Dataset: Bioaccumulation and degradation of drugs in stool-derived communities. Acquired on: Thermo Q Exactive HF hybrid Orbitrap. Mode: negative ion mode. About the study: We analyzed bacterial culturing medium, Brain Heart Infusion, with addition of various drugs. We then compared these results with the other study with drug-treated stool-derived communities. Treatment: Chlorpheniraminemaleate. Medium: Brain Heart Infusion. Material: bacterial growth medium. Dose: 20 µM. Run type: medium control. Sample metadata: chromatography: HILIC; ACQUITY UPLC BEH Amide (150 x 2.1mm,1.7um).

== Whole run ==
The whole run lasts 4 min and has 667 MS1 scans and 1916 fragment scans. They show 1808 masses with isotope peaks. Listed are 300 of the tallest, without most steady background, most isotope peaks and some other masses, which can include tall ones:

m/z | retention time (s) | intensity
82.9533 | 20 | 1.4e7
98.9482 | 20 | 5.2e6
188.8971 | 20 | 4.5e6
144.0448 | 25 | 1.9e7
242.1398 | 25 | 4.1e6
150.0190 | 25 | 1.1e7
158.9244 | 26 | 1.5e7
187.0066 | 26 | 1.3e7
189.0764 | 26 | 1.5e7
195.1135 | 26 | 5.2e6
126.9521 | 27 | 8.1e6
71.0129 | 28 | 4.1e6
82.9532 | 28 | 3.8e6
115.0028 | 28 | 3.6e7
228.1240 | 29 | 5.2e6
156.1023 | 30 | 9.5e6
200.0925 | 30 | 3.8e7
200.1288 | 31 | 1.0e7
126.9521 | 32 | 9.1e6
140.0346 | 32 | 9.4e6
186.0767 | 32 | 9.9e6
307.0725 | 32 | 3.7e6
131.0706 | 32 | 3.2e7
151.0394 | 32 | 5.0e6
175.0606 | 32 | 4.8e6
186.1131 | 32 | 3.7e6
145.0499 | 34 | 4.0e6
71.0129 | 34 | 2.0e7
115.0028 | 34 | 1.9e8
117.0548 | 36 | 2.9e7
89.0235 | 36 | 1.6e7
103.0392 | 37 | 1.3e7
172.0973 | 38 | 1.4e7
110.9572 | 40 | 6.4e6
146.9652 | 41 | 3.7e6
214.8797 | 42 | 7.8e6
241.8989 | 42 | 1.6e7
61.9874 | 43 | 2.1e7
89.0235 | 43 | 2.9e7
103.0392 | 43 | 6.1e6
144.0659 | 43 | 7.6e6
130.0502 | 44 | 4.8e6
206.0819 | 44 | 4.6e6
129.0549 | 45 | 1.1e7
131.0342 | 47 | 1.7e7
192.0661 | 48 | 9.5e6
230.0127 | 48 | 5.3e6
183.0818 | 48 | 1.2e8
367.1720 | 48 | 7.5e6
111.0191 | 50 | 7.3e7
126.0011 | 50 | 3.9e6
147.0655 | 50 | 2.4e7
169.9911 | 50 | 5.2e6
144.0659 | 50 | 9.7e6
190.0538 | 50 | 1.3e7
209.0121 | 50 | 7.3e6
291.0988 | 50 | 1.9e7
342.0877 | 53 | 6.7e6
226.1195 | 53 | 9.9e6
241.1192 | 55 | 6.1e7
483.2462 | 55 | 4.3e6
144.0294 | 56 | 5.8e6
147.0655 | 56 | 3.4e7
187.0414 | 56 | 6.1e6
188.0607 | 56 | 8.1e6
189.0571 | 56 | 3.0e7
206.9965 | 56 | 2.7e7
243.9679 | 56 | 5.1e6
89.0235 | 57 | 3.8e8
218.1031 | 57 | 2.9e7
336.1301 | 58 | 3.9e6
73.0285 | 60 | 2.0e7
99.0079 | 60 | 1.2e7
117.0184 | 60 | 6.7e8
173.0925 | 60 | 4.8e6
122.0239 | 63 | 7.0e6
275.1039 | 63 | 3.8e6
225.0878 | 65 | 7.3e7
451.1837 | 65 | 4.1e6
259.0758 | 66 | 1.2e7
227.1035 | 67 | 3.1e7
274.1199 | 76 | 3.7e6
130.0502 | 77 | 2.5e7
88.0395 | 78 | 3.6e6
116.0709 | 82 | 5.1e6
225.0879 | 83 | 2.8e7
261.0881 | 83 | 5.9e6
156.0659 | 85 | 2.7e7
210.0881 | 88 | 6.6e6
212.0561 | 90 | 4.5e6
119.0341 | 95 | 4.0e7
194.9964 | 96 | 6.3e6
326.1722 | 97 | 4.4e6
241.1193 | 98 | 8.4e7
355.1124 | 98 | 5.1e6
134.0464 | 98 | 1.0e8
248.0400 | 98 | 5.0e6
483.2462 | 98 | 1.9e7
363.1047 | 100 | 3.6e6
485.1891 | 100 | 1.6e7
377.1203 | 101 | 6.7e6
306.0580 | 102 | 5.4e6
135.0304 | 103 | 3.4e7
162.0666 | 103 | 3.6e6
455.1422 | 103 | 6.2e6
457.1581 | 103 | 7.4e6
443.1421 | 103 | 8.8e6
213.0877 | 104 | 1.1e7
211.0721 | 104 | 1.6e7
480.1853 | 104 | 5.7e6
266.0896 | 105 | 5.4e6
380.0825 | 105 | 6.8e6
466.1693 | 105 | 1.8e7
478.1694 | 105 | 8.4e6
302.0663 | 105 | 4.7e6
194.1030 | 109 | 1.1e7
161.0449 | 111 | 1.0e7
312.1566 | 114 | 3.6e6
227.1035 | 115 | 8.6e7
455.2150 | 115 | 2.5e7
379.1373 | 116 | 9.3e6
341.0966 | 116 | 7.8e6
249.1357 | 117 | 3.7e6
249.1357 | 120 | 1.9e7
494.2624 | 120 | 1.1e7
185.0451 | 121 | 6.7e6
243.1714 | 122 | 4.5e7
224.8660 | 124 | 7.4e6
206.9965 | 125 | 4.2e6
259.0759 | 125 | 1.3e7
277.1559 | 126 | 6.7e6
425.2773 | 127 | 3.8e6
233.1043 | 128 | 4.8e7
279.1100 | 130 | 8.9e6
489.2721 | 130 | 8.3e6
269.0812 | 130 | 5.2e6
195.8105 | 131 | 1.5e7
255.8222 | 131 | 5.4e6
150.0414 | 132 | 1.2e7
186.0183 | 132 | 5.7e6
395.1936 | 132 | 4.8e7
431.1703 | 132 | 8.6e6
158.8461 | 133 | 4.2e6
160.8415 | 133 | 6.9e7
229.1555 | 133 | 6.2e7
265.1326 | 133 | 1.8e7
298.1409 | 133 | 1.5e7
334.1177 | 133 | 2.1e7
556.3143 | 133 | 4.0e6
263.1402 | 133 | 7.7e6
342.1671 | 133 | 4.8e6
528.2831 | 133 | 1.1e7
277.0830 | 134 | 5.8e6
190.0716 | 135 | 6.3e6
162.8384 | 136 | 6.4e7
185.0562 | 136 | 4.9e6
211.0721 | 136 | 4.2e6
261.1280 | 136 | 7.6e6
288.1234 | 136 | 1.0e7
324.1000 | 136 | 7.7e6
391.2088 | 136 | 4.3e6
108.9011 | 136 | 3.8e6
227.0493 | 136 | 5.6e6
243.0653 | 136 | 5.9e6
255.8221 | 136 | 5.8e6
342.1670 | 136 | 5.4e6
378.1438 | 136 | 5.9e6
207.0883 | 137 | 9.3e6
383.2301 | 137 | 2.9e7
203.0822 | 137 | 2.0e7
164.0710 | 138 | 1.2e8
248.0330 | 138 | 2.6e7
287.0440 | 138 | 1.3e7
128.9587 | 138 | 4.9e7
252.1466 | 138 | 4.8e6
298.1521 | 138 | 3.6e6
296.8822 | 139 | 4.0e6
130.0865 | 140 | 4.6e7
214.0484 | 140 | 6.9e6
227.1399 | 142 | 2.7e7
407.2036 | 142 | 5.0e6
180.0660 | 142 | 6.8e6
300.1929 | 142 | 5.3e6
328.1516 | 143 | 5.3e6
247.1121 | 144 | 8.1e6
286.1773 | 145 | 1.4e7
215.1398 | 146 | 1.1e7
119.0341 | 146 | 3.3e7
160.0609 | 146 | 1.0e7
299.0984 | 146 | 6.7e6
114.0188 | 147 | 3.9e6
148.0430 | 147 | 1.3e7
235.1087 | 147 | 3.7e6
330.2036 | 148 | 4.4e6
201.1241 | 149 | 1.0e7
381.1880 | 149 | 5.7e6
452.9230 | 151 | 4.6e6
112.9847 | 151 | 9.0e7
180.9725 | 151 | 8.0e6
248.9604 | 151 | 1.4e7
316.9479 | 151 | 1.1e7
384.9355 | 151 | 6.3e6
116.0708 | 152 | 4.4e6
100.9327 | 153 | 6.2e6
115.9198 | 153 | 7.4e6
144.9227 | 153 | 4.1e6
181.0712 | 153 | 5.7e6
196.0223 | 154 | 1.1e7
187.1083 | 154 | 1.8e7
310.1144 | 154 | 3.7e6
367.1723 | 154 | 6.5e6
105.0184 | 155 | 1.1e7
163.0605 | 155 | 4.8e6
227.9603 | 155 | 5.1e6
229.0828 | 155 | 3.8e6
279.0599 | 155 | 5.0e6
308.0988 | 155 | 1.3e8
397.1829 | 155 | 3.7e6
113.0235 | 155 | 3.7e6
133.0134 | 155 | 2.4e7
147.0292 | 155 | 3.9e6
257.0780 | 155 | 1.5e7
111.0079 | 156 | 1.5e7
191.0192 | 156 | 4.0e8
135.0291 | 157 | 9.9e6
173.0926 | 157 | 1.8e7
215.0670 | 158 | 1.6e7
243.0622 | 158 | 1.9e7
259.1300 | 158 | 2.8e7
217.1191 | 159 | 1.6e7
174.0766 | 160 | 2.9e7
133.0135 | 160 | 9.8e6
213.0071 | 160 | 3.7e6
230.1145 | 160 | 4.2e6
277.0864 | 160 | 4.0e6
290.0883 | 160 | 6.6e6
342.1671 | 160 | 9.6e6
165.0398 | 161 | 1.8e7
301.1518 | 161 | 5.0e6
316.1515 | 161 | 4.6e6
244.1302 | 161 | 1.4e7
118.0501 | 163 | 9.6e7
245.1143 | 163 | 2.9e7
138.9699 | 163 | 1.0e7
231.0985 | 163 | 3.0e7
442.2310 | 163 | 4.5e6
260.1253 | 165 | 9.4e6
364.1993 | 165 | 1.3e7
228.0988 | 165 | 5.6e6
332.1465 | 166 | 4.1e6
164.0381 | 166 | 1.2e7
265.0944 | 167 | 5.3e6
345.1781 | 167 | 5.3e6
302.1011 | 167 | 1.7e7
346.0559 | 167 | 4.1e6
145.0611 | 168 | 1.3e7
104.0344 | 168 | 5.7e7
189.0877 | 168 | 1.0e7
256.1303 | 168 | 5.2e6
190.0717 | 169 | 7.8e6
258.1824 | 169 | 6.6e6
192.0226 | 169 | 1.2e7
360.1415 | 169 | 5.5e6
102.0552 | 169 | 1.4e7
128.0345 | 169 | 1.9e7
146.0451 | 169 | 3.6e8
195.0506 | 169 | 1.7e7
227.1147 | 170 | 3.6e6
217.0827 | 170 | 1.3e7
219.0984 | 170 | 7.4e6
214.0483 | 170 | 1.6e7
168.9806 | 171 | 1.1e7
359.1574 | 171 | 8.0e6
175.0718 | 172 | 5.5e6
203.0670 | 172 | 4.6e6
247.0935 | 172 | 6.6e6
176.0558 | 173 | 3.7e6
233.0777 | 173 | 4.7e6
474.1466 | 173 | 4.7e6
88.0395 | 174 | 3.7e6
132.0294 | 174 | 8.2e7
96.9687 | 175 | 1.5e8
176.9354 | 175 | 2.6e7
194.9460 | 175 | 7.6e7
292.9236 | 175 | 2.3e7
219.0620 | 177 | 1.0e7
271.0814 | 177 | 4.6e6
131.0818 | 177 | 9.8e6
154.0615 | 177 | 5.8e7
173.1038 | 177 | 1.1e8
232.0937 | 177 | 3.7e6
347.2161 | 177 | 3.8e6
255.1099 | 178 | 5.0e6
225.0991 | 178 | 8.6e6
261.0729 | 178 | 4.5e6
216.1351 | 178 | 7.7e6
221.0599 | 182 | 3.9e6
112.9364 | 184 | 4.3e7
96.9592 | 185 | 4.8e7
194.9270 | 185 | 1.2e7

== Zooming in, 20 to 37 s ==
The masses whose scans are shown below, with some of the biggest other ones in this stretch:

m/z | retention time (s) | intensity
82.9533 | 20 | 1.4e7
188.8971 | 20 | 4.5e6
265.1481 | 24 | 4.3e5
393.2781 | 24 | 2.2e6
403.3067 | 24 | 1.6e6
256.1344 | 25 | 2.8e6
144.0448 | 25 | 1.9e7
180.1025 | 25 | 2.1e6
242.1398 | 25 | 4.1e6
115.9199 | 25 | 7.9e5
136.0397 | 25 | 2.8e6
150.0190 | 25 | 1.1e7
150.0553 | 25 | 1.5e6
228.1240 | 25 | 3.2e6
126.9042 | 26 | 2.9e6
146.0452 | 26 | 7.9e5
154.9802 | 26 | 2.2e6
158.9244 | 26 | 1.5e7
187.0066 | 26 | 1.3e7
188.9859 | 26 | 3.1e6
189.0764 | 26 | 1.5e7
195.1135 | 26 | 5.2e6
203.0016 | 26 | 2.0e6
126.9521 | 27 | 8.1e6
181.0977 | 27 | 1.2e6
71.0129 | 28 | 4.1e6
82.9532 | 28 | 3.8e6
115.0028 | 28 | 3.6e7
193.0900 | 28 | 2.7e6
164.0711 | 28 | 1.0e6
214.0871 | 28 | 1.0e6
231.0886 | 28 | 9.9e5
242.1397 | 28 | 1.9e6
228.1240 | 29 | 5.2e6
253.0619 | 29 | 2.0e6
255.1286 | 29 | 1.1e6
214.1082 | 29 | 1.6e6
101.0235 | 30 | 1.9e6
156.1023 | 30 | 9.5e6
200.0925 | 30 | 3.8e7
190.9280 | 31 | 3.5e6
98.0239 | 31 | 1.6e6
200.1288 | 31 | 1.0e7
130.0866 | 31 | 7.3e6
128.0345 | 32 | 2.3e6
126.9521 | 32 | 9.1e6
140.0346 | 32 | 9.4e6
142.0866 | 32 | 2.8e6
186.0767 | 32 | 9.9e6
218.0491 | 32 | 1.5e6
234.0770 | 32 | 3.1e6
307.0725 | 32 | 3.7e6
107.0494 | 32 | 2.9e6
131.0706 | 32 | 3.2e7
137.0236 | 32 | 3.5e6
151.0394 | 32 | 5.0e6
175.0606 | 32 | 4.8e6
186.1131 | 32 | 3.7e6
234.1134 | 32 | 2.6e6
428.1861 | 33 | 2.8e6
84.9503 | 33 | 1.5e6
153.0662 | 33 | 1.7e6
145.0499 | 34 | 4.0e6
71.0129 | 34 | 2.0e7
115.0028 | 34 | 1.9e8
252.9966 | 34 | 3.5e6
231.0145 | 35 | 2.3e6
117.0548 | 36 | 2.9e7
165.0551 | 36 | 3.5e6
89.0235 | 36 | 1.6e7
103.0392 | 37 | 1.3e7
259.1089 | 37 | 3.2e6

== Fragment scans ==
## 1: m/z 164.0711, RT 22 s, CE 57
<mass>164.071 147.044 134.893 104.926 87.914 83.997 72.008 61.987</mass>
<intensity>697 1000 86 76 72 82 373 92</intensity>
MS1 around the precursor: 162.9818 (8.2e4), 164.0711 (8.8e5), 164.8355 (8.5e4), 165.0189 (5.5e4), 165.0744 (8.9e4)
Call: Best structure, with high confidence: Phenylalanine, NC(Cc1ccccc1)C(=O)O (C9H11NO2, [M-H]-). Confidence 0.95. Likely class: Carboxylic acids and derivatives.
Candidates for C9H11NO2 [M-H]-, with the chance of each: 0.95 Phenylalanine, NC(Cc1ccccc1)C(=O)O; 0.05 not listed
Annotated peaks: 164.071 C9H10NO2- precursor; 147.044 C9H7O2- (loss of NH3); 72.008 C2H2NO2- (loss of C7H8)

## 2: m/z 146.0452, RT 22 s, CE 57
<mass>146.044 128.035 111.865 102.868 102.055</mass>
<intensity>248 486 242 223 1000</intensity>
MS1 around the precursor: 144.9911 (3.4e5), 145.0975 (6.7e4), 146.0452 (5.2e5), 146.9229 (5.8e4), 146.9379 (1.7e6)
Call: Best structure, with high confidence: glutamic acid, NC(CCC(=O)O)C(=O)O (C5H9NO4, [M-H]-). Confidence 0.92.
Candidates for C5H9NO4 [M-H]-, with the chance of each: 0.92 glutamic acid, NC(CCC(=O)O)C(=O)O; 0.08 not listed
Annotated peaks: 146.044 C5H8NO4- precursor; 128.035 C5H6NO3- (loss of H2O); 102.055 C4H8NO2- (loss of CO2)

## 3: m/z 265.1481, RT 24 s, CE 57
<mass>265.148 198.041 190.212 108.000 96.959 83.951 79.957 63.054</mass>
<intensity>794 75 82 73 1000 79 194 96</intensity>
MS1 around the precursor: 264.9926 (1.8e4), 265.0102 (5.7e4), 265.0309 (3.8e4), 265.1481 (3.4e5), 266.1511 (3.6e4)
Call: Ion C12H25O4S-, likely [M-H]- of C12H26O4S; structure open. Confidence 0.85. Likely class: Organic sulfuric acids and derivatives.
Annotated peaks: 265.148 C12H25O4S- precursor; 96.959 HO4S-

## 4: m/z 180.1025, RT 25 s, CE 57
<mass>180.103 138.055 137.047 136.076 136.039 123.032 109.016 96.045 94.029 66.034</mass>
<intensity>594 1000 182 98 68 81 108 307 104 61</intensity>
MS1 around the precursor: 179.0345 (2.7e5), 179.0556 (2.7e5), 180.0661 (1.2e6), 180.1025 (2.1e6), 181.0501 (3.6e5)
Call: Ion C10H14NO2-, likely [M-H]- of C10H15NO2; structure open. Confidence 0.92.
Annotated peaks: 180.103 C10H14NO2- precursor; 138.055 C7H8NO2- (loss of C3H6); 136.076 C8H10NO- (loss of C2H4O); 136.039 C7H6NO2- (loss of C3H8); 96.045 C5H6NO- (loss of C5H8O); 94.029 C5H4NO- (loss of C5H10O); 66.034 C4H4N-

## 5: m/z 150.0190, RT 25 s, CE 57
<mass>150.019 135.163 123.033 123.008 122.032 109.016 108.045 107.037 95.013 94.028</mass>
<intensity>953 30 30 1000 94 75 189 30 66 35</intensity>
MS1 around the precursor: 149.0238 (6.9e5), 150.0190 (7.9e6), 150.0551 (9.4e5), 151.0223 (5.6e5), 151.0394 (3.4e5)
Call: Tentative composition C7H4NO3-. Confidence 0.52.
Candidates for C7H5NO3 [M-H]-, with the chance of each: 0.07 N-(3,6-dioxocyclohexa-1,4-dien-1-yl)formamide, O=CNC1=CC(=O)C=CC1=O; 0.06 1,3-benzoxazole-4,7-diol, Oc1ccc(O)c2ocnc12; 0.05 O=CNC1=CC(=O)C(=O)C=C1 (in silico); 0.03 1,3-benzoxazole-6,7-diol, Oc1ccc2ncoc2c1O; 0.79 not listed
Annotated peaks: 150.019 C7H4NO3- precursor; 95.013 C5H3O2- (loss of C2HNO)

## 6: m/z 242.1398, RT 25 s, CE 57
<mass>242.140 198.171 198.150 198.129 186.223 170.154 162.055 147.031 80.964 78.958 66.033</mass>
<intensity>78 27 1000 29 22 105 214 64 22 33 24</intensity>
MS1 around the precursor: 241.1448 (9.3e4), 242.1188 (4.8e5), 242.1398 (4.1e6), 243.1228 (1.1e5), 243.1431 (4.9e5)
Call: Tentative composition C12H20NO4-. Confidence 0.56.
Annotated peaks: 242.140 C12H20NO4- precursor; 198.150 C11H20NO2- (loss of CO2); 170.154 C10H20NO- (loss of C2O3); 162.055 C9H8NO2-

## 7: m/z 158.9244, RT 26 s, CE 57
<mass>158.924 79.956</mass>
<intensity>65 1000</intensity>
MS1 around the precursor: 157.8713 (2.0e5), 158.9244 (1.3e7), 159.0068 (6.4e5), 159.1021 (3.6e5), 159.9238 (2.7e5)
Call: Likely (sulfodisulfanyl)methane, CSSS(=O)(=O)O (CH4O3S3, [M-H]-). A better scan would help confirm this. Confidence 0.74.
Candidates for CH4O3S3 [M-H]-, with the chance of each: 0.74 (sulfodisulfanyl)methane, CSSS(=O)(=O)O; 0.26 not listed

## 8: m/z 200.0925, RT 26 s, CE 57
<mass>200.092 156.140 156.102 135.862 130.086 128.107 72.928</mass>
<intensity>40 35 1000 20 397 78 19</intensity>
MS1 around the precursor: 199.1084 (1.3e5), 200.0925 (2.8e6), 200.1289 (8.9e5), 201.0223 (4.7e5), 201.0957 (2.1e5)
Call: Ion C9H14NO4-, likely [M-H]- of C9H15NO4; structure open. Confidence 0.99.
Candidates for C9H15NO4 [M-H]-, with the chance of each: 0.10 4-methyl-2-(2-oxopropanoylamino)pentanoic acid, CC(=O)C(=O)NC(CC(C)C)C(=O)O; 0.90 not listed
Annotated peaks: 200.092 C9H14NO4- precursor; 156.102 C8H14NO2- (loss of CO2); 130.086 C6H12NO2- (loss of C3H2O2); 128.107 C7H14NO- (loss of C2O3)

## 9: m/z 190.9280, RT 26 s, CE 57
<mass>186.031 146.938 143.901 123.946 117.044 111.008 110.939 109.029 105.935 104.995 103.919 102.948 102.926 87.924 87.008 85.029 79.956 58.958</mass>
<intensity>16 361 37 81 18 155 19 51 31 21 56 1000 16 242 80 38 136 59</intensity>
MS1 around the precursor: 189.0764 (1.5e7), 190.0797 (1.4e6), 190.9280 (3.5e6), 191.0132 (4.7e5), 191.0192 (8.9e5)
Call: Likely inorganic or metal-containing ion. Confidence 0.80.

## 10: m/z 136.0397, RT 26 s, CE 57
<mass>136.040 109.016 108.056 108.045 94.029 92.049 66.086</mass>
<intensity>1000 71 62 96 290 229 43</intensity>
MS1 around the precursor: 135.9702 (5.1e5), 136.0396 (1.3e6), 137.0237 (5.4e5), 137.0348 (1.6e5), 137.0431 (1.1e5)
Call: Ion C7H6NO2-, likely [M-H]- of C7H7NO2; structure open. Confidence 0.81.
Annotated peaks: 136.040 C7H6NO2- precursor; 108.045 C6H6NO- (loss of CO); 94.029 C5H4NO- (loss of C2H2O); 92.049 C6H6N- (loss of CO2)

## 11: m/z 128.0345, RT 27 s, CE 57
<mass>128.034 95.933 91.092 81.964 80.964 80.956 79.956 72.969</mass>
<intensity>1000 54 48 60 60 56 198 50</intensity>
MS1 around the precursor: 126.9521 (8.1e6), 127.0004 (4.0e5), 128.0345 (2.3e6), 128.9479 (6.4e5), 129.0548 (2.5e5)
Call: Tentative composition C5H6NO3-.

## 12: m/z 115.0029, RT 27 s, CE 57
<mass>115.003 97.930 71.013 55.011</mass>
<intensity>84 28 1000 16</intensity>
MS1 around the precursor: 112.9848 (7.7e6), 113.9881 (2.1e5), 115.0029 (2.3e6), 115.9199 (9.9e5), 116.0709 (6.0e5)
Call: Ion formula C4H3O4-; adduct and structure open. Confidence 0.97.
Annotated peaks: 115.003 C4H3O4- precursor; 71.013 C3H3O2- (loss of CO2)

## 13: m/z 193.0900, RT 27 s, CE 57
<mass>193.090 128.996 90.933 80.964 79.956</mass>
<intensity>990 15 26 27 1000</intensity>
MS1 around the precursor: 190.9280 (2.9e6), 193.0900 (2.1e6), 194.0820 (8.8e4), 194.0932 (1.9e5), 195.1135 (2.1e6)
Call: [M-H]- of C8H18O3S; best candidate, uncertain: octane-1-sulfonic acid, CCCCCCCCS(=O)(=O)O. Confidence 0.69. Likely class: Organic sulfonic acids and derivatives.
Candidates for C8H18O3S [M-H]-, with the chance of each: 0.69 octane-1-sulfonic acid, CCCCCCCCS(=O)(=O)O; 0.31 not listed

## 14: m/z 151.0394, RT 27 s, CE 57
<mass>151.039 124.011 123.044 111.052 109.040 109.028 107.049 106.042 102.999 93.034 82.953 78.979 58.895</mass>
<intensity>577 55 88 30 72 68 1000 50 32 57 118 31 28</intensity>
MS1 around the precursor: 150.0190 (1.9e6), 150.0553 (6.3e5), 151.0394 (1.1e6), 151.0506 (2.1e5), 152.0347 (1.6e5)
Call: Ion C8H7O3-, likely [M-H]- of C8H8O3; structure open. Confidence 0.96.
Candidates for C8H8O3 [M-H]-, with the chance of each: 0.19 4-hydroxyphenylacetic acid, O=C(O)Cc1ccc(O)cc1; 0.03 Mandelic acid, O=C(O)C(O)c1ccccc1; 0.78 not listed
Annotated peaks: 151.039 C8H7O3- precursor; 123.044 C7H7O2- (loss of CO); 109.028 C6H5O2- (loss of C2H2O); 107.049 C7H7O- (loss of CO2); 93.034 C6H5O- (loss of C2H2O2)

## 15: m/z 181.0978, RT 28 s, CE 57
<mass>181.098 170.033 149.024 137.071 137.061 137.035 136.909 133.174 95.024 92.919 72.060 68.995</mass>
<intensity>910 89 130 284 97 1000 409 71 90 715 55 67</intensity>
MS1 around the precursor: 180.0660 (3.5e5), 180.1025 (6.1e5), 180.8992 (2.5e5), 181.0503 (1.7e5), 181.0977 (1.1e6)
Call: Ion C9H13N2O2-, likely [M-H]- of C9H14N2O2; structure open. Confidence 0.75.
Candidates for C9H14N2O2 [M-H]-, with the chance of each: 0.26 5-pentan-2-yl-1H-pyrimidine-2,4-dione, CCCC(C)c1c[nH]c(=O)[nH]c1=O; 0.07 CCC1(CC)C(=O)NC(=O)N=C1C (in silico); 0.05 6-methyl-5-(2-methylpropyl)-1H-pyrimidine-2,4-dione, Cc1[nH]c(=O)[nH]c(=O)c1CC(C)C; 0.03 5,5-diethyl-2-methyl-1H-pyrimidine-4,6-dione, CCC1(CC)C(=O)N=C(C)NC1=O; 0.59 not listed
Annotated peaks: 181.098 C9H13N2O2- precursor; 137.071 C7H9N2O- (loss of C2H4O); 137.061 C8H9O2- (loss of CH4N2); 137.035 C6H5N2O2- (loss of C3H8); 95.024 C4H3N2O- (loss of C5H10O)

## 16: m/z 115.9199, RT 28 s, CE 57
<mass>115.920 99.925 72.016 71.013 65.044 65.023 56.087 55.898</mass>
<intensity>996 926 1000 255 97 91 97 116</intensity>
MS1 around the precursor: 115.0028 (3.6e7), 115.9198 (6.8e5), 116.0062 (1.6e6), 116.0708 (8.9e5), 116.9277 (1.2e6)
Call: No confident match or formula. The spectrum may be mixed.

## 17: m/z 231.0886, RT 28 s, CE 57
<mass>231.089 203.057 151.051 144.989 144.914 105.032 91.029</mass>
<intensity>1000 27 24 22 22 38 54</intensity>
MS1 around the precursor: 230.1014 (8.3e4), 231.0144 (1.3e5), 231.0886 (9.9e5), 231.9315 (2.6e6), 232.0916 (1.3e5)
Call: Tentative composition C11H11N4O2-. Confidence 0.83.
Candidates for C11H12N4O2 [M-H]-, with the chance of each: 0.20 O=C1NC(=Cc2c[nH]cn2)C(=O)N2CCCC12 (in silico); 0.80 not listed
Annotated peaks: 231.089 C11H11N4O2- precursor; 203.057 C9H7N4O2- (loss of C2H4); 151.051 C7H7N2O2- (loss of C4H4N2); 91.029 C5H3N2-

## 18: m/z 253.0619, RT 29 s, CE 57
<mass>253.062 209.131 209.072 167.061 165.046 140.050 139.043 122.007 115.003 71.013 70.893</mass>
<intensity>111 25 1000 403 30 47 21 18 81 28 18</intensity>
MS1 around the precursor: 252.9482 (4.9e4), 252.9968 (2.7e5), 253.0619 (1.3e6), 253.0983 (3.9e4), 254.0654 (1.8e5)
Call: [M-H]- of C14H10N2O3; best candidate, uncertain: 9H-Pyrido(3,4-b)indole-3-carboxylic acid, 1-acetyl-, CC(=O)c1nc(C(=O)O)cc2c1[nH]c1ccccc12. Confidence 0.65.
Candidates for C14H10N2O3 [M-H]-, with the chance of each: 0.65 9H-Pyrido(3,4-b)indole-3-carboxylic acid, 1-acetyl-, CC(=O)c1nc(C(=O)O)cc2c1[nH]c1ccccc12; 0.06 1-acetylpyrido[3,4-b]indole-1-carboxylic acid, CC(=O)C1(C(=O)O)N=CC=C2C1=Nc1ccccc12; 0.03 6-acetyl-9H-pyrido[3,4-b]indole-3-carboxylic acid, CC(=O)c1ccc2[nH]c3cnc(C(=O)O)cc3c2c1; 0.26 not listed
Annotated peaks: 253.062 C14H9N2O3- precursor; 209.072 C13H9N2O- (loss of CO2); 167.061 C11H7N2- (loss of C3H2O3); 140.050 C10H6N-

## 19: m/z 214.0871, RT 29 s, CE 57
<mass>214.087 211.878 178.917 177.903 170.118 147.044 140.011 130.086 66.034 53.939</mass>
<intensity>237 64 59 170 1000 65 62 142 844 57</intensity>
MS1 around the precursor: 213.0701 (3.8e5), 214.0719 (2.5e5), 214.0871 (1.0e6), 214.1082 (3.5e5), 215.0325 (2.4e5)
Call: Ion formula C13H12NO2-; adduct and structure open. Much of the strong signal is not assigned to this ion.

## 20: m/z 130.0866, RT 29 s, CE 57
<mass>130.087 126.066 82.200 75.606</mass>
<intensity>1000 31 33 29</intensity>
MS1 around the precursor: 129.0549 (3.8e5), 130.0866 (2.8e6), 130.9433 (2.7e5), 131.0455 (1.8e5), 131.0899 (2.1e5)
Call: Tentative composition C6H12NO2-. A better scan would help confirm this.

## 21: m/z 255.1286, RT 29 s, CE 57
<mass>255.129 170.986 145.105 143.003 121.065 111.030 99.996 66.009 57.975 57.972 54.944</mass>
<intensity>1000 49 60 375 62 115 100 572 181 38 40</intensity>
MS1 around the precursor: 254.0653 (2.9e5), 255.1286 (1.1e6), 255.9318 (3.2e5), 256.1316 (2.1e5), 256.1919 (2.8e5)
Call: Ion C11H19N4OS-, likely [M-H]- of C11H20N4OS; structure open. Confidence 0.94.
Annotated peaks: 255.129 C11H19N4OS- precursor; 145.105 C8H17S-; 121.065 C8H9O-; 57.975 CNS-

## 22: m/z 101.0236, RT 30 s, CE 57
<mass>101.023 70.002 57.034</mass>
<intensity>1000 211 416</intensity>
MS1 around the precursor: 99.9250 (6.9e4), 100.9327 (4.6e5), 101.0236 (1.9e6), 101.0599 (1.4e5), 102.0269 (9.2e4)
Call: Ion formula C4H5O3-; adduct and structure open. A better scan would help confirm this. Confidence 0.90.
Annotated peaks: 101.023 C4H5O3- precursor; 57.034 C3H5O- (loss of CO2)

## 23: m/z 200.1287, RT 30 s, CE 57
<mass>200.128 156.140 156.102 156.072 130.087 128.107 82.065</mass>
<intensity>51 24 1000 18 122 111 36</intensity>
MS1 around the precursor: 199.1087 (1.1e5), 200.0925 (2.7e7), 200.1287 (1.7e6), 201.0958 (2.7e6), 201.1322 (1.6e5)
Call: Ion C10H18NO3-, likely [M-H]- of C10H19NO3; structure open. Confidence 0.87. The spectrum may be mixed.
Annotated peaks: 200.128 C10H18NO3- precursor; 156.102 C8H14NO2- (loss of C2H4O); 130.087 C6H12NO2- (loss of C4H6O); 128.107 C7H14NO- (loss of C3H4O2)

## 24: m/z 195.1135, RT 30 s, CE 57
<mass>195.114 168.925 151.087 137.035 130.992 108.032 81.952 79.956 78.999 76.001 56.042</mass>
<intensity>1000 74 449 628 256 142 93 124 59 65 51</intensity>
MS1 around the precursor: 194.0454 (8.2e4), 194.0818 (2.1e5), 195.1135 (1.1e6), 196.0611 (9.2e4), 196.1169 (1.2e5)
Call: Ion C10H15N2O2-, likely [M-H]- of C10H16N2O2; structure open. Confidence 0.95.
Candidates for C10H16N2O2 [M-H]-, with the chance of each: 0.13 CC(C)Cc1ncc(C(C)O)[nH]c1=O (in silico); 0.05 CCC(C)c1ncc(C(C)O)[nH]c1=O (in silico); 0.04 CC(C)Cc1cnc(C(C)O)c(=O)[nH]1 (in silico); 0.78 not listed
Annotated peaks: 195.114 C10H15N2O2- precursor; 151.087 C8H11N2O- (loss of C2H4O); 137.035 C6H5N2O2- (loss of C4H10)

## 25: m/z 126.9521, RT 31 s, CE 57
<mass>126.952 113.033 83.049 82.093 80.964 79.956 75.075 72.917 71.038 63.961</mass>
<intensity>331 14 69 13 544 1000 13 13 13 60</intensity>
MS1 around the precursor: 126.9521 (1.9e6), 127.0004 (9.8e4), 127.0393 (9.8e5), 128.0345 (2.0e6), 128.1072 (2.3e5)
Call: Ion CH3O3S2-, likely [M-H]- of CH4O3S2; structure open. Confidence 0.99.
Candidates for CH4O3S2 [M-H]-, with the chance of each: 0.38 sulfanylmethanesulfonic acid, O=S(=O)(O)CS; 0.37 sulfosulfanylmethane, CSS(=O)(=O)O; 0.25 not listed
Annotated peaks: 126.952 CH3O3S2- precursor; 80.964 HO3S- (loss of CH2S)

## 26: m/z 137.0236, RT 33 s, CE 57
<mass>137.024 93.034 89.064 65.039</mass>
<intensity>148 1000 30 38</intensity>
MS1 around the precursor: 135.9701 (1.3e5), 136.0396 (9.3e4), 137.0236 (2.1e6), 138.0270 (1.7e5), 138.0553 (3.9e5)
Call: Ion C7H5O3-, likely [M-H]- of C7H6O3; structure open. Confidence 0.94.
Candidates for C7H6O3 [M-H]-, with the chance of each: 0.41 Salicylic acid, O=C(O)c1ccccc1O; 0.13 7-oxabicyclo[4.1.0]hepta-2,4-diene-2-carboxylic acid, O=C(O)C1=CC=CC2OC12; 0.07 4-Hydroxybenzoic acid, O=C(O)c1ccc(O)cc1; 0.39 not listed
Annotated peaks: 137.024 C7H5O3- precursor; 93.034 C6H5O- (loss of CO2)

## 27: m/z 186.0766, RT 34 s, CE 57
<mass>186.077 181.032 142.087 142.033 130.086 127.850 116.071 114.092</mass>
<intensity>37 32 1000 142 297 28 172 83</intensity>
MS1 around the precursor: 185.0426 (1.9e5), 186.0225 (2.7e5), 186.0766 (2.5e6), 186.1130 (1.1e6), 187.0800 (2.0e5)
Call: Ion C8H12NO4-, likely [M-H]- of C8H13NO4; structure open. Confidence 0.99.
Candidates for C8H13NO4 [M-H]-, with the chance of each: 0.13 3-methyl-2-(2-oxopropanoylamino)butanoic acid, CC(=O)C(=O)NC(C(=O)O)C(C)C; 0.06 CCC(C)C(NC(=O)C=O)C(=O)O (in silico); 0.04 CC(C)CC(NC(=O)C=O)C(=O)O (in silico); 0.03 CC(C)C(=O)C(=O)NC(C)C(=O)O (in silico); 0.74 not listed
Annotated peaks: 186.077 C8H12NO4- precursor; 142.087 C7H12NO2- (loss of CO2); 130.086 C6H12NO2- (loss of C2O2); 116.071 C5H10NO2- (loss of C3H2O2); 114.092 C6H12NO- (loss of C2O3)

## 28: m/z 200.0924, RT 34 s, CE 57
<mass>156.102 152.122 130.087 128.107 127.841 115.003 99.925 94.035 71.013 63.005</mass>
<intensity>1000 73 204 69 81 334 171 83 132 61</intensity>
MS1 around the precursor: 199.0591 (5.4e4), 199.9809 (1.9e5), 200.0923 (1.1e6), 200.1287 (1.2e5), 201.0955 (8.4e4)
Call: Ion C9H14NO4-, likely [M-H]- of C9H15NO4; structure open. Confidence 0.98. Likely class: Carboxylic acids and derivatives.
Candidates for C9H15NO4 [M-H]-, with the chance of each: 0.18 2-(cyclopentylamino)butanedioic acid, O=C(O)CC(NC1CCCC1)C(=O)O; 0.07 2-piperidin-1-ylbutanedioic acid, O=C(O)CC(C(=O)O)N1CCCCC1; 0.75 not listed
Annotated peaks: 156.102 C8H14NO2- (loss of CO2); 130.087 C6H12NO2- (loss of C3H2O2); 128.107 C7H14NO- (loss of C2O3); 115.003 C4H3O4- (loss of C5H11N); 71.013 C3H3O2-

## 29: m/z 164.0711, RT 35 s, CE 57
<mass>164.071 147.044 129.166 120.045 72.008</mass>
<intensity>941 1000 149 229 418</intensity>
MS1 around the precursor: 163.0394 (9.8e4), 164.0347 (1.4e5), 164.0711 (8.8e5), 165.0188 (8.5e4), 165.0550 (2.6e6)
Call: Ion formula C9H10NO2-; adduct and structure open. May be an in-source fragment. Confidence 1.00.
Annotated peaks: 164.071 C9H10NO2- precursor; 147.044 C9H7O2- (loss of NH3); 120.045 C7H6NO- (loss of C2H4O); 72.008 C2H2NO2- (loss of C7H8)

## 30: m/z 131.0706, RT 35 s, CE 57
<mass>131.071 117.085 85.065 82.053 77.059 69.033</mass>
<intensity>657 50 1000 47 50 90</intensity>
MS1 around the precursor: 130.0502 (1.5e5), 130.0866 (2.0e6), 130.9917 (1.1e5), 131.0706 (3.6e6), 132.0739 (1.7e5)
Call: Ion formula C6H11O3-; adduct and structure open. Confidence 1.00.
Annotated peaks: 131.071 C6H11O3- precursor; 85.065 C5H9O- (loss of CH2O2); 77.059 C3H9O2- (loss of C3H2O); 69.033 C4H5O- (loss of C2H6O2)

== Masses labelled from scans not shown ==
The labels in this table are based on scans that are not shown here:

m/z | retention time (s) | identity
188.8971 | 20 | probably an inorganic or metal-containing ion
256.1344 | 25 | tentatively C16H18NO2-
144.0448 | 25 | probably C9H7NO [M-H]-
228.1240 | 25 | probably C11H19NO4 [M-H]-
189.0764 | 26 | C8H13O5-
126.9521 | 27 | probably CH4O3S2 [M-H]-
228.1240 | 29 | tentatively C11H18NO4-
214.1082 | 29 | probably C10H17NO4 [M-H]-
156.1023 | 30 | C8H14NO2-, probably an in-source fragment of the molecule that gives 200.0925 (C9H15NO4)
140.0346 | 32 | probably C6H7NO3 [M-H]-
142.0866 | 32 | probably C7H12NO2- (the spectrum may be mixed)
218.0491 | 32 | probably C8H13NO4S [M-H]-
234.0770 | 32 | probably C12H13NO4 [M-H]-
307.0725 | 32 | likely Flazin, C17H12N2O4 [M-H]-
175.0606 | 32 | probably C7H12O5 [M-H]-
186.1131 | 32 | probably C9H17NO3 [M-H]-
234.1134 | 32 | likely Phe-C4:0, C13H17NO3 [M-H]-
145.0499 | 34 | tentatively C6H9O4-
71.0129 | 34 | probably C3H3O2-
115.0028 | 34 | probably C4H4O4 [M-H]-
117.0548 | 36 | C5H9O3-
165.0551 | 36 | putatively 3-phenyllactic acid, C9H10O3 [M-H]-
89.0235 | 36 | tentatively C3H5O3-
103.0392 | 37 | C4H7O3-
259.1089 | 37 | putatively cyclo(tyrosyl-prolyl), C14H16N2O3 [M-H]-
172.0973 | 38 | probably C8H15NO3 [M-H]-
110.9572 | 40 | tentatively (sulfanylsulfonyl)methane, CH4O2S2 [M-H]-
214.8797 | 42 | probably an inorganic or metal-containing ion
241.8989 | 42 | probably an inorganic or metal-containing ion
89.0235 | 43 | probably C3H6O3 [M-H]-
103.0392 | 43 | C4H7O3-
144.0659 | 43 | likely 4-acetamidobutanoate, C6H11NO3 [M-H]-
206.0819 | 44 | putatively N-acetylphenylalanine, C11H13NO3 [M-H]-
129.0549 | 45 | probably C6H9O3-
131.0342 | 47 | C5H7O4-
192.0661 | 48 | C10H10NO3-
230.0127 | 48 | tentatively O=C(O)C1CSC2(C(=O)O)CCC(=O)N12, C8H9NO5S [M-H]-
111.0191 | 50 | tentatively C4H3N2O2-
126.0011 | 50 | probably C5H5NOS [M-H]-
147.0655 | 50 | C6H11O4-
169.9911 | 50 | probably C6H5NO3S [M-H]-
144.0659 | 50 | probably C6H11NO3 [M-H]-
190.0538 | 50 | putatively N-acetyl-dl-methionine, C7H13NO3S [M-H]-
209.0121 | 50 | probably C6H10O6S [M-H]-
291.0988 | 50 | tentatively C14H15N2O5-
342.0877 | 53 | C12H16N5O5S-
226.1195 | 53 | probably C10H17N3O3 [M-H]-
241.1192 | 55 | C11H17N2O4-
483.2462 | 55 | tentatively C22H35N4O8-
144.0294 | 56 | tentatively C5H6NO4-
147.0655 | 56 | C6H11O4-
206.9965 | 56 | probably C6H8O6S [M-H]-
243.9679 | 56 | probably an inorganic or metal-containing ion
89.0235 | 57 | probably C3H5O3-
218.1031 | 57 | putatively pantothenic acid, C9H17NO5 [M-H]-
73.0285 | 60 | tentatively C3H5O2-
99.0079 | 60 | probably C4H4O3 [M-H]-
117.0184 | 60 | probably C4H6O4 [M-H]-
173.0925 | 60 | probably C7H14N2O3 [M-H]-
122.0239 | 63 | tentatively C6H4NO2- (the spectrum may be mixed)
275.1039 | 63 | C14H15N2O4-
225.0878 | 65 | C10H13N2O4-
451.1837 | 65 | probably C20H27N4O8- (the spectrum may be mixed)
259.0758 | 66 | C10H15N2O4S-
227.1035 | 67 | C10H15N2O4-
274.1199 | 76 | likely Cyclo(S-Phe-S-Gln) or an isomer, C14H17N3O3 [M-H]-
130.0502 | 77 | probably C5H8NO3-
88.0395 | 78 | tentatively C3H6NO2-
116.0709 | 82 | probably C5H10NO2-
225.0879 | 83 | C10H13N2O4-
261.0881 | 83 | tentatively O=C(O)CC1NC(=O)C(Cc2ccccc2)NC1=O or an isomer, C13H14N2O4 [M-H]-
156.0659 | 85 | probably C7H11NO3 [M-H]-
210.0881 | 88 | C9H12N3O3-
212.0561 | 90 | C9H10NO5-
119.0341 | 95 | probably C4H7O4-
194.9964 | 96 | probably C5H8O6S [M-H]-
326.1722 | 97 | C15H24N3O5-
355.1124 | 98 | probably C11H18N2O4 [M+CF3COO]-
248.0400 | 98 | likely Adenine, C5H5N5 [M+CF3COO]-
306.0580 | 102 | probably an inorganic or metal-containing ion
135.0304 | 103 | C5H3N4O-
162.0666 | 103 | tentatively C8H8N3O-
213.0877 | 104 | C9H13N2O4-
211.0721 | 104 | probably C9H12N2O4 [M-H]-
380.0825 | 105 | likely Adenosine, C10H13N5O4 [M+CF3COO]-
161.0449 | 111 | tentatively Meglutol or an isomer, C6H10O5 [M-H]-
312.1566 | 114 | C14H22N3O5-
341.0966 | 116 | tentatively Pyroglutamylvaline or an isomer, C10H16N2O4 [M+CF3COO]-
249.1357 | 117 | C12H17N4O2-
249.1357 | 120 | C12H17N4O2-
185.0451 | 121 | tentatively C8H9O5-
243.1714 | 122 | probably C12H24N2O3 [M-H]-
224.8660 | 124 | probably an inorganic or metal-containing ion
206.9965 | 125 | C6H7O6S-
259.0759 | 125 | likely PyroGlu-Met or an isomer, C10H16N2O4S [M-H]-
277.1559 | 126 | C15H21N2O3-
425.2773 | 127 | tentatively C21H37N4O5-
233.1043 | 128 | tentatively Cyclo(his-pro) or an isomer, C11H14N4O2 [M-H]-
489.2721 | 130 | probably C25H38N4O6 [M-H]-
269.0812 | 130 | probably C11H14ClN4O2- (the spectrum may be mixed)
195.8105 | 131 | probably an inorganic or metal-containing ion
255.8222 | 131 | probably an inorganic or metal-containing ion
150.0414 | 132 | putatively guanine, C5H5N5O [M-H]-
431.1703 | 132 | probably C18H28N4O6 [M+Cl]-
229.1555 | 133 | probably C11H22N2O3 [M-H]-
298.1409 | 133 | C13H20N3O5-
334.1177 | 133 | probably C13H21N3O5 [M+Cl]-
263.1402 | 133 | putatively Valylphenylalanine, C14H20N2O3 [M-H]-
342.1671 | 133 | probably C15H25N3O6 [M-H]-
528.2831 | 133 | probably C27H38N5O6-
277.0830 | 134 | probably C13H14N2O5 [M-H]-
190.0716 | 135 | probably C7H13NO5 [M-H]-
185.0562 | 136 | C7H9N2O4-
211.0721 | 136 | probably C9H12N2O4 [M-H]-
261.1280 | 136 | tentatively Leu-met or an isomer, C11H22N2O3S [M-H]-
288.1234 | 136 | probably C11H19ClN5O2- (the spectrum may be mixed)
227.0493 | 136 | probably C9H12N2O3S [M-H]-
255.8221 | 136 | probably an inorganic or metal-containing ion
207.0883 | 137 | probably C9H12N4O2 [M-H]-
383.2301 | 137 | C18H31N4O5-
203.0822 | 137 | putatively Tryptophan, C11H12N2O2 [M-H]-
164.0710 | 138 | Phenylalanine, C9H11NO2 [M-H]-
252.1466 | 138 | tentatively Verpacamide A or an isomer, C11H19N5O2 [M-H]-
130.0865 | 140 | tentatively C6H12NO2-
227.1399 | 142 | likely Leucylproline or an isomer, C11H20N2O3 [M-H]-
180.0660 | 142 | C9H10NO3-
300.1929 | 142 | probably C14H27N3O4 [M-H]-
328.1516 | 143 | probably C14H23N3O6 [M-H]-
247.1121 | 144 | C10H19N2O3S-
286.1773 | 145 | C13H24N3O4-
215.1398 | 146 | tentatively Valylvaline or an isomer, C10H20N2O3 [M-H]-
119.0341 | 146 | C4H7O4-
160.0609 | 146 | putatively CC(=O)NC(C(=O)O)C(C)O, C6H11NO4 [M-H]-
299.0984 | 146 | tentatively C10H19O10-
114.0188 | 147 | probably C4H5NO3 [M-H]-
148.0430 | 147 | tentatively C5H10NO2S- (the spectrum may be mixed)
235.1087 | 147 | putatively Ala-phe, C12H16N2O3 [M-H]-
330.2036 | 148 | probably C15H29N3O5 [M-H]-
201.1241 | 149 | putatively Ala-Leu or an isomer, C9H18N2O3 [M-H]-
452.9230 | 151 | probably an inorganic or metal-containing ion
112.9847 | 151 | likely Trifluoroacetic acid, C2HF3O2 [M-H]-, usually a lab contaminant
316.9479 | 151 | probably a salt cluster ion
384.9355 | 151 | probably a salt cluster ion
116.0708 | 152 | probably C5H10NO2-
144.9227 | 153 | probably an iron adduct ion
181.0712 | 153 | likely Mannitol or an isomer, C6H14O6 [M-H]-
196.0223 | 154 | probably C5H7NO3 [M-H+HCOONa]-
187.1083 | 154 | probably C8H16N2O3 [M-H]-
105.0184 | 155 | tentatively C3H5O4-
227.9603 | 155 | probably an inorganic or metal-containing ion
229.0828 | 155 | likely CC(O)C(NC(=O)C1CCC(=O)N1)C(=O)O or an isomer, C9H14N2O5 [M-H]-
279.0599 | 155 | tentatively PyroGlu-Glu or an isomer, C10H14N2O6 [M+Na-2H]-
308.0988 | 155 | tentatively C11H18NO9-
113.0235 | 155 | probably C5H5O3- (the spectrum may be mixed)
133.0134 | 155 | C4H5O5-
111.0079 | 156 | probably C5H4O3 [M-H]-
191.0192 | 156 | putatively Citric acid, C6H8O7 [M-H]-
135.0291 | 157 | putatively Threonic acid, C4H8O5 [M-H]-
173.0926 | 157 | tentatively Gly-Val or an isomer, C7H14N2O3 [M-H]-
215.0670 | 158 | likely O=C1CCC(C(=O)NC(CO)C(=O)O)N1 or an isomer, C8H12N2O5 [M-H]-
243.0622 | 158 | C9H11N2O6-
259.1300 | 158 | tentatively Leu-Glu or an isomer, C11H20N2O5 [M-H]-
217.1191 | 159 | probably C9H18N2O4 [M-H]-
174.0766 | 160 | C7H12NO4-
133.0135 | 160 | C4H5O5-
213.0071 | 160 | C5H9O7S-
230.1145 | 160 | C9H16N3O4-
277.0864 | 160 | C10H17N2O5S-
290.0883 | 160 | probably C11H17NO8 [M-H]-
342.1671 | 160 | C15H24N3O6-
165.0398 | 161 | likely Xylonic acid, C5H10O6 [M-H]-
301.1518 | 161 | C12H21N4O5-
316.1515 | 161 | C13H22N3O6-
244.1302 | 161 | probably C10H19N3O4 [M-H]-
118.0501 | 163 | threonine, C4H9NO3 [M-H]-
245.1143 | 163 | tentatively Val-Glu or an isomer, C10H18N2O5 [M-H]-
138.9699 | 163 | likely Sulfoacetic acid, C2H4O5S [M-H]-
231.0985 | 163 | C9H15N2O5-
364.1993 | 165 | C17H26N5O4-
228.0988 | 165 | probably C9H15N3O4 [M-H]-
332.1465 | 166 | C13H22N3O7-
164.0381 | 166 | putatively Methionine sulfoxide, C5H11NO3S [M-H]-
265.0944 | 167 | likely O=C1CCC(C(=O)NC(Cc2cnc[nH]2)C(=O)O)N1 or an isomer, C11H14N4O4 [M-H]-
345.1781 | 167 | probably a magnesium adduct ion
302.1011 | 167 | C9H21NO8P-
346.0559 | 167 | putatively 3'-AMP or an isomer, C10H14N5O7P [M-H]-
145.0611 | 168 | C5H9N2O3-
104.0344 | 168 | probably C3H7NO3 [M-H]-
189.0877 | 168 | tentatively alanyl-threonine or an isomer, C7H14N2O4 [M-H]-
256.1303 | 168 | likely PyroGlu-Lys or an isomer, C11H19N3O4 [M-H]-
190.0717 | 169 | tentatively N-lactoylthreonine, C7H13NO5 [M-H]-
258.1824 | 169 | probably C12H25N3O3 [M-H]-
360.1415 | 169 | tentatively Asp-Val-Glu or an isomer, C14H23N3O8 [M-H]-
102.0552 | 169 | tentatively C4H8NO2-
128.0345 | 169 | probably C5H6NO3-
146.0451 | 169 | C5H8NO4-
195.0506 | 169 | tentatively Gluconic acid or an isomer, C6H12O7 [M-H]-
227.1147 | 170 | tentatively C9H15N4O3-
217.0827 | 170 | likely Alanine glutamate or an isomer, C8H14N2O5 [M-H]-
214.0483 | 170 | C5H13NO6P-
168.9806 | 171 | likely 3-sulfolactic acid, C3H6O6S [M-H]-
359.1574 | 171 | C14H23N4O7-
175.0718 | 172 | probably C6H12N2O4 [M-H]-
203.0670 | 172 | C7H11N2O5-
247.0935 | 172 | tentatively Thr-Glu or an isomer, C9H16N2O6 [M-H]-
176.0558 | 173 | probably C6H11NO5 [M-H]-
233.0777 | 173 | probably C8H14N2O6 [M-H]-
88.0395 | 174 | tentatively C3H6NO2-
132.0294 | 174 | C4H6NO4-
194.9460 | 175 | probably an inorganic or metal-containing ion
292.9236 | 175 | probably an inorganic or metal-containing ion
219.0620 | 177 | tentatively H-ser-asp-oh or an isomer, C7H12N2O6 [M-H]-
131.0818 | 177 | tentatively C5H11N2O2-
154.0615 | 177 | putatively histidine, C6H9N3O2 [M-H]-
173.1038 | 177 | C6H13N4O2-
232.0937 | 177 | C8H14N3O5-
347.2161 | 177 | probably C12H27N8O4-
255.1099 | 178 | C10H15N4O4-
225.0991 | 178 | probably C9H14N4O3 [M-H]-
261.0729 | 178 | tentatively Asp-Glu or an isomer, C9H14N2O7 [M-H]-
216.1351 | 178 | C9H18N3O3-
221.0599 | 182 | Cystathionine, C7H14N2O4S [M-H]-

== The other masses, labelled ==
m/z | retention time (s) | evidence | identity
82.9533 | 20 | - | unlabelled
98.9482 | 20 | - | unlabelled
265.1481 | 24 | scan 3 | probably C12H26O4S [M-H]-
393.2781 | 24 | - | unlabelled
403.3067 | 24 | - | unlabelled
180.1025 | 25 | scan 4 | probably C10H15NO2 [M-H]-
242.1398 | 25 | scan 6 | tentatively C12H20NO4-
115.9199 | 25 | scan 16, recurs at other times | unlabelled (perhaps background, or a peak's tail)
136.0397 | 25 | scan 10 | probably C7H7NO2 [M-H]-
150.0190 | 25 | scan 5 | tentatively C7H4NO3-
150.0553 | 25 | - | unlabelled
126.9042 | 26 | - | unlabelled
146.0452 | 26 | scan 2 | glutamic acid, C5H9NO4 [M-H]-
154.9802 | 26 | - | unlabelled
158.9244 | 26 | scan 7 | likely (sulfodisulfanyl)methane, CH4O3S3 [M-H]-
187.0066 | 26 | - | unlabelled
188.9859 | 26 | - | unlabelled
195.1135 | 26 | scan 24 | probably C10H16N2O2 [M-H]-
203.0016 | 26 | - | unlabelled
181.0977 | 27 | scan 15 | probably C9H14N2O2 [M-H]-
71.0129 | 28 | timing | probably an in-source fragment of the molecule that gives 115.0028 (C4H3O4-)
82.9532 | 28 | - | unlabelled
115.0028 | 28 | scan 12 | C4H3O4-
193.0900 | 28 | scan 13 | tentatively octane-1-sulfonic acid, C8H18O3S [M-H]-, usually a lab contaminant
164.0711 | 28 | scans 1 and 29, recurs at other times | Phenylalanine, C9H11NO2 [M-H]- (perhaps background, or a peak's tail)
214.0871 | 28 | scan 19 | probably C13H12NO2- (the spectrum may be mixed)
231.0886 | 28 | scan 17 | tentatively C11H11N4O2-
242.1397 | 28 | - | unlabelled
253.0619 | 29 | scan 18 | tentatively 9H-Pyrido(3,4-b)indole-3-carboxylic acid, 1-acetyl-, C14H10N2O3 [M-H]-
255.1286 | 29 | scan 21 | probably C11H20N4OS [M-H]-
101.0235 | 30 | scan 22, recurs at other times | probably C4H5O3- (perhaps background, or a peak's tail)
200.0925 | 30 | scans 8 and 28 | probably C9H15NO4 [M-H]-
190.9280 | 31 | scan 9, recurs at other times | probably an inorganic or metal-containing ion (perhaps background, or a peak's tail)
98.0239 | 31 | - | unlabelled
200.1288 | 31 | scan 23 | probably C10H19NO3 [M-H]- (the spectrum may be mixed)
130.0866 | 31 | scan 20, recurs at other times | tentatively C6H12NO2- (perhaps background, or a peak's tail)
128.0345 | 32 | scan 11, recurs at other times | tentatively C5H6NO3- (perhaps background, or a peak's tail)
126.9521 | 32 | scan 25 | probably CH4O3S2 [M-H]-
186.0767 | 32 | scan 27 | probably C8H13NO4 [M-H]-
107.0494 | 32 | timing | probably an in-source fragment of the molecule that gives 151.0394 (C8H8O3)
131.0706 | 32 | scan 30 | C6H11O3-
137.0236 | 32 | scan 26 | probably C7H6O3 [M-H]-
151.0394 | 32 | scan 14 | probably C8H8O3 [M-H]-
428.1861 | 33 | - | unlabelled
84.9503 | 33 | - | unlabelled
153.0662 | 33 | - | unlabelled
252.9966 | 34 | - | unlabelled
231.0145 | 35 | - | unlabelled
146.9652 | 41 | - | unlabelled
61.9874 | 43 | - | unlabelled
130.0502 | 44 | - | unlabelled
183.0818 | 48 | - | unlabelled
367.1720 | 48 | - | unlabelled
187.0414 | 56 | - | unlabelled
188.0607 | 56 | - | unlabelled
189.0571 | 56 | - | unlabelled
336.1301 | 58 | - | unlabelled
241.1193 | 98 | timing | probably [M-H]- of the molecule that gives 355.1124 (C11H18N2O4)
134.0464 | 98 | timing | probably [M-H]- of the molecule that gives 248.0400 (likely Adenine)
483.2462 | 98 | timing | probably [2M-H]- of the molecule that gives 355.1124 (C11H18N2O4)
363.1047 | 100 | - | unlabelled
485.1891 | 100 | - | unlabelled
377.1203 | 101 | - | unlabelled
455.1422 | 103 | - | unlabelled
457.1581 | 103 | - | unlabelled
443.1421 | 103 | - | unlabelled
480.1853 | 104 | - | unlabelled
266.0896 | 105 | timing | probably [M-H]- of the molecule that gives 380.0825 (likely Adenosine)
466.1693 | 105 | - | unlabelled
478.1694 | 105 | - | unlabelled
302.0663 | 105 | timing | probably [M+Cl]- of the molecule that gives 380.0825 (likely Adenosine)
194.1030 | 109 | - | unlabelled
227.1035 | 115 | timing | probably [M-H]- of the molecule that gives 341.0966 (tentatively Pyroglutamylvaline or an isomer)
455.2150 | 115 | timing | probably [2M-H]- of the molecule that gives 341.0966 (tentatively Pyroglutamylvaline or an isomer)
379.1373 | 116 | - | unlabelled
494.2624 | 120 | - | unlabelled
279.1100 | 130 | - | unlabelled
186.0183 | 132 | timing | probably [M+Cl]- of the molecule that gives 150.0414 (putatively guanine)
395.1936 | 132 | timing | probably [M-H]- of the molecule that gives 431.1703 (C18H28N4O6)
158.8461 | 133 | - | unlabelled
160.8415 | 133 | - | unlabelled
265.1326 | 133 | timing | probably [M+Cl]- of the molecule that gives 229.1555 (C11H22N2O3)
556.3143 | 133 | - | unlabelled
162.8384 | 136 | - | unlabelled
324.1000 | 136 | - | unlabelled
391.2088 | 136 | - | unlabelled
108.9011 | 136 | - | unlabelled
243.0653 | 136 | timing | probably [M+Cl]- of the molecule that gives 207.0883 (C9H12N4O2)
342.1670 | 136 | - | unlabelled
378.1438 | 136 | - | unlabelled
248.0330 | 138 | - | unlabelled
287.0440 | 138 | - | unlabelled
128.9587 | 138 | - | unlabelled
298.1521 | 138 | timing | probably [M+HCOO]- of the molecule that gives 252.1466 (tentatively Verpacamide A or an isomer)
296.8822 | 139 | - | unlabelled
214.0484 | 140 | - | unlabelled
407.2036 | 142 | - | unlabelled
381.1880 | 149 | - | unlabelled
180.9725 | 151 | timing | probably [M-H+HCOONa]- of the molecule that gives 112.9847 (likely Trifluoroacetic acid), usually a lab contaminant
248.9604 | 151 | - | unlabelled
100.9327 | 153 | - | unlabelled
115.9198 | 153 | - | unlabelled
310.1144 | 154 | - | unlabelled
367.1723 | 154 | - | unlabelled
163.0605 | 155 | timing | probably [M-H-H2O]- of the molecule that gives 181.0712 (likely Mannitol or an isomer)
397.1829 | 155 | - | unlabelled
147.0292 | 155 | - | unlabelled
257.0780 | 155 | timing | probably [M-H]- of the molecule that gives 279.0599 (tentatively PyroGlu-Glu or an isomer)
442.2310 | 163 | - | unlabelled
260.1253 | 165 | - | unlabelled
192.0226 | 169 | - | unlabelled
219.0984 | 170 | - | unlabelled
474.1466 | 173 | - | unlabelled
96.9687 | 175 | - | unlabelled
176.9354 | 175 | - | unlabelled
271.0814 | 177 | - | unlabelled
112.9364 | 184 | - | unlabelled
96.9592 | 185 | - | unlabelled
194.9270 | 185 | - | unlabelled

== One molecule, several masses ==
- At 30 s, 2 masses probably come from one molecule, C9H15NO4: 200.0925 [M-H]- and 156.1023 fragment.
- At 32 s, 2 masses probably come from one molecule, C8H8O3: 151.0394 [M-H]- and 107.0494 fragment.
- At 98 s, 3 masses probably come from one molecule, C11H18N2O4: 355.1124 [M+CF3COO]-, 241.1193 [M-H]- and 483.2462 [2M-H]-.
- At 98 s, 2 masses probably come from one molecule, likely Adenine (C5H5N5): 248.0400 [M+CF3COO]- and 134.0464 [M-H]-.
- At 105 s, 3 masses probably come from one molecule, likely Adenosine (C10H13N5O4): 380.0825 [M+CF3COO]-, 266.0896 [M-H]- and 302.0663 [M+Cl]-.
- At 116 s, 3 masses probably come from one molecule, tentatively Pyroglutamylvaline or an isomer (C10H16N2O4): 341.0966 [M+CF3COO]-, 227.1035 [M-H]- and 455.2150 [2M-H]-.
- At 132 s, 2 masses probably come from one molecule, putatively guanine (C5H5N5O): 150.0414 [M-H]- and 186.0183 [M+Cl]-.
- At 132 s, 2 masses probably come from one molecule, C18H28N4O6: 431.1703 [M+Cl]- and 395.1936 [M-H]-.
- At 133 s, 2 masses probably come from one molecule, C11H22N2O3: 229.1555 [M-H]- and 265.1326 [M+Cl]-.
- At 137 s, 2 masses probably come from one molecule, C9H12N4O2: 207.0883 [M-H]- and 243.0653 [M+Cl]-.
- At 138 s, 2 masses probably come from one molecule, tentatively Verpacamide A or an isomer (C11H19N5O2): 252.1466 [M-H]- and 298.1521 [M+HCOO]-.
- At 151 s, 2 masses probably come from one molecule, likely Trifluoroacetic acid (C2HF3O2), usually a lab contaminant: 112.9847 [M-H]- and 180.9725 [M-H+HCOONa]-.
- At 153 s, 2 masses probably come from one molecule, likely Mannitol or an isomer (C6H14O6): 181.0712 [M-H]- and 163.0605 [M-H-H2O]-.
- At 155 s, 2 masses probably come from one molecule, tentatively PyroGlu-Glu or an isomer (C10H14N2O6): 279.0599 [M+Na-2H]- and 257.0780 [M-H]-.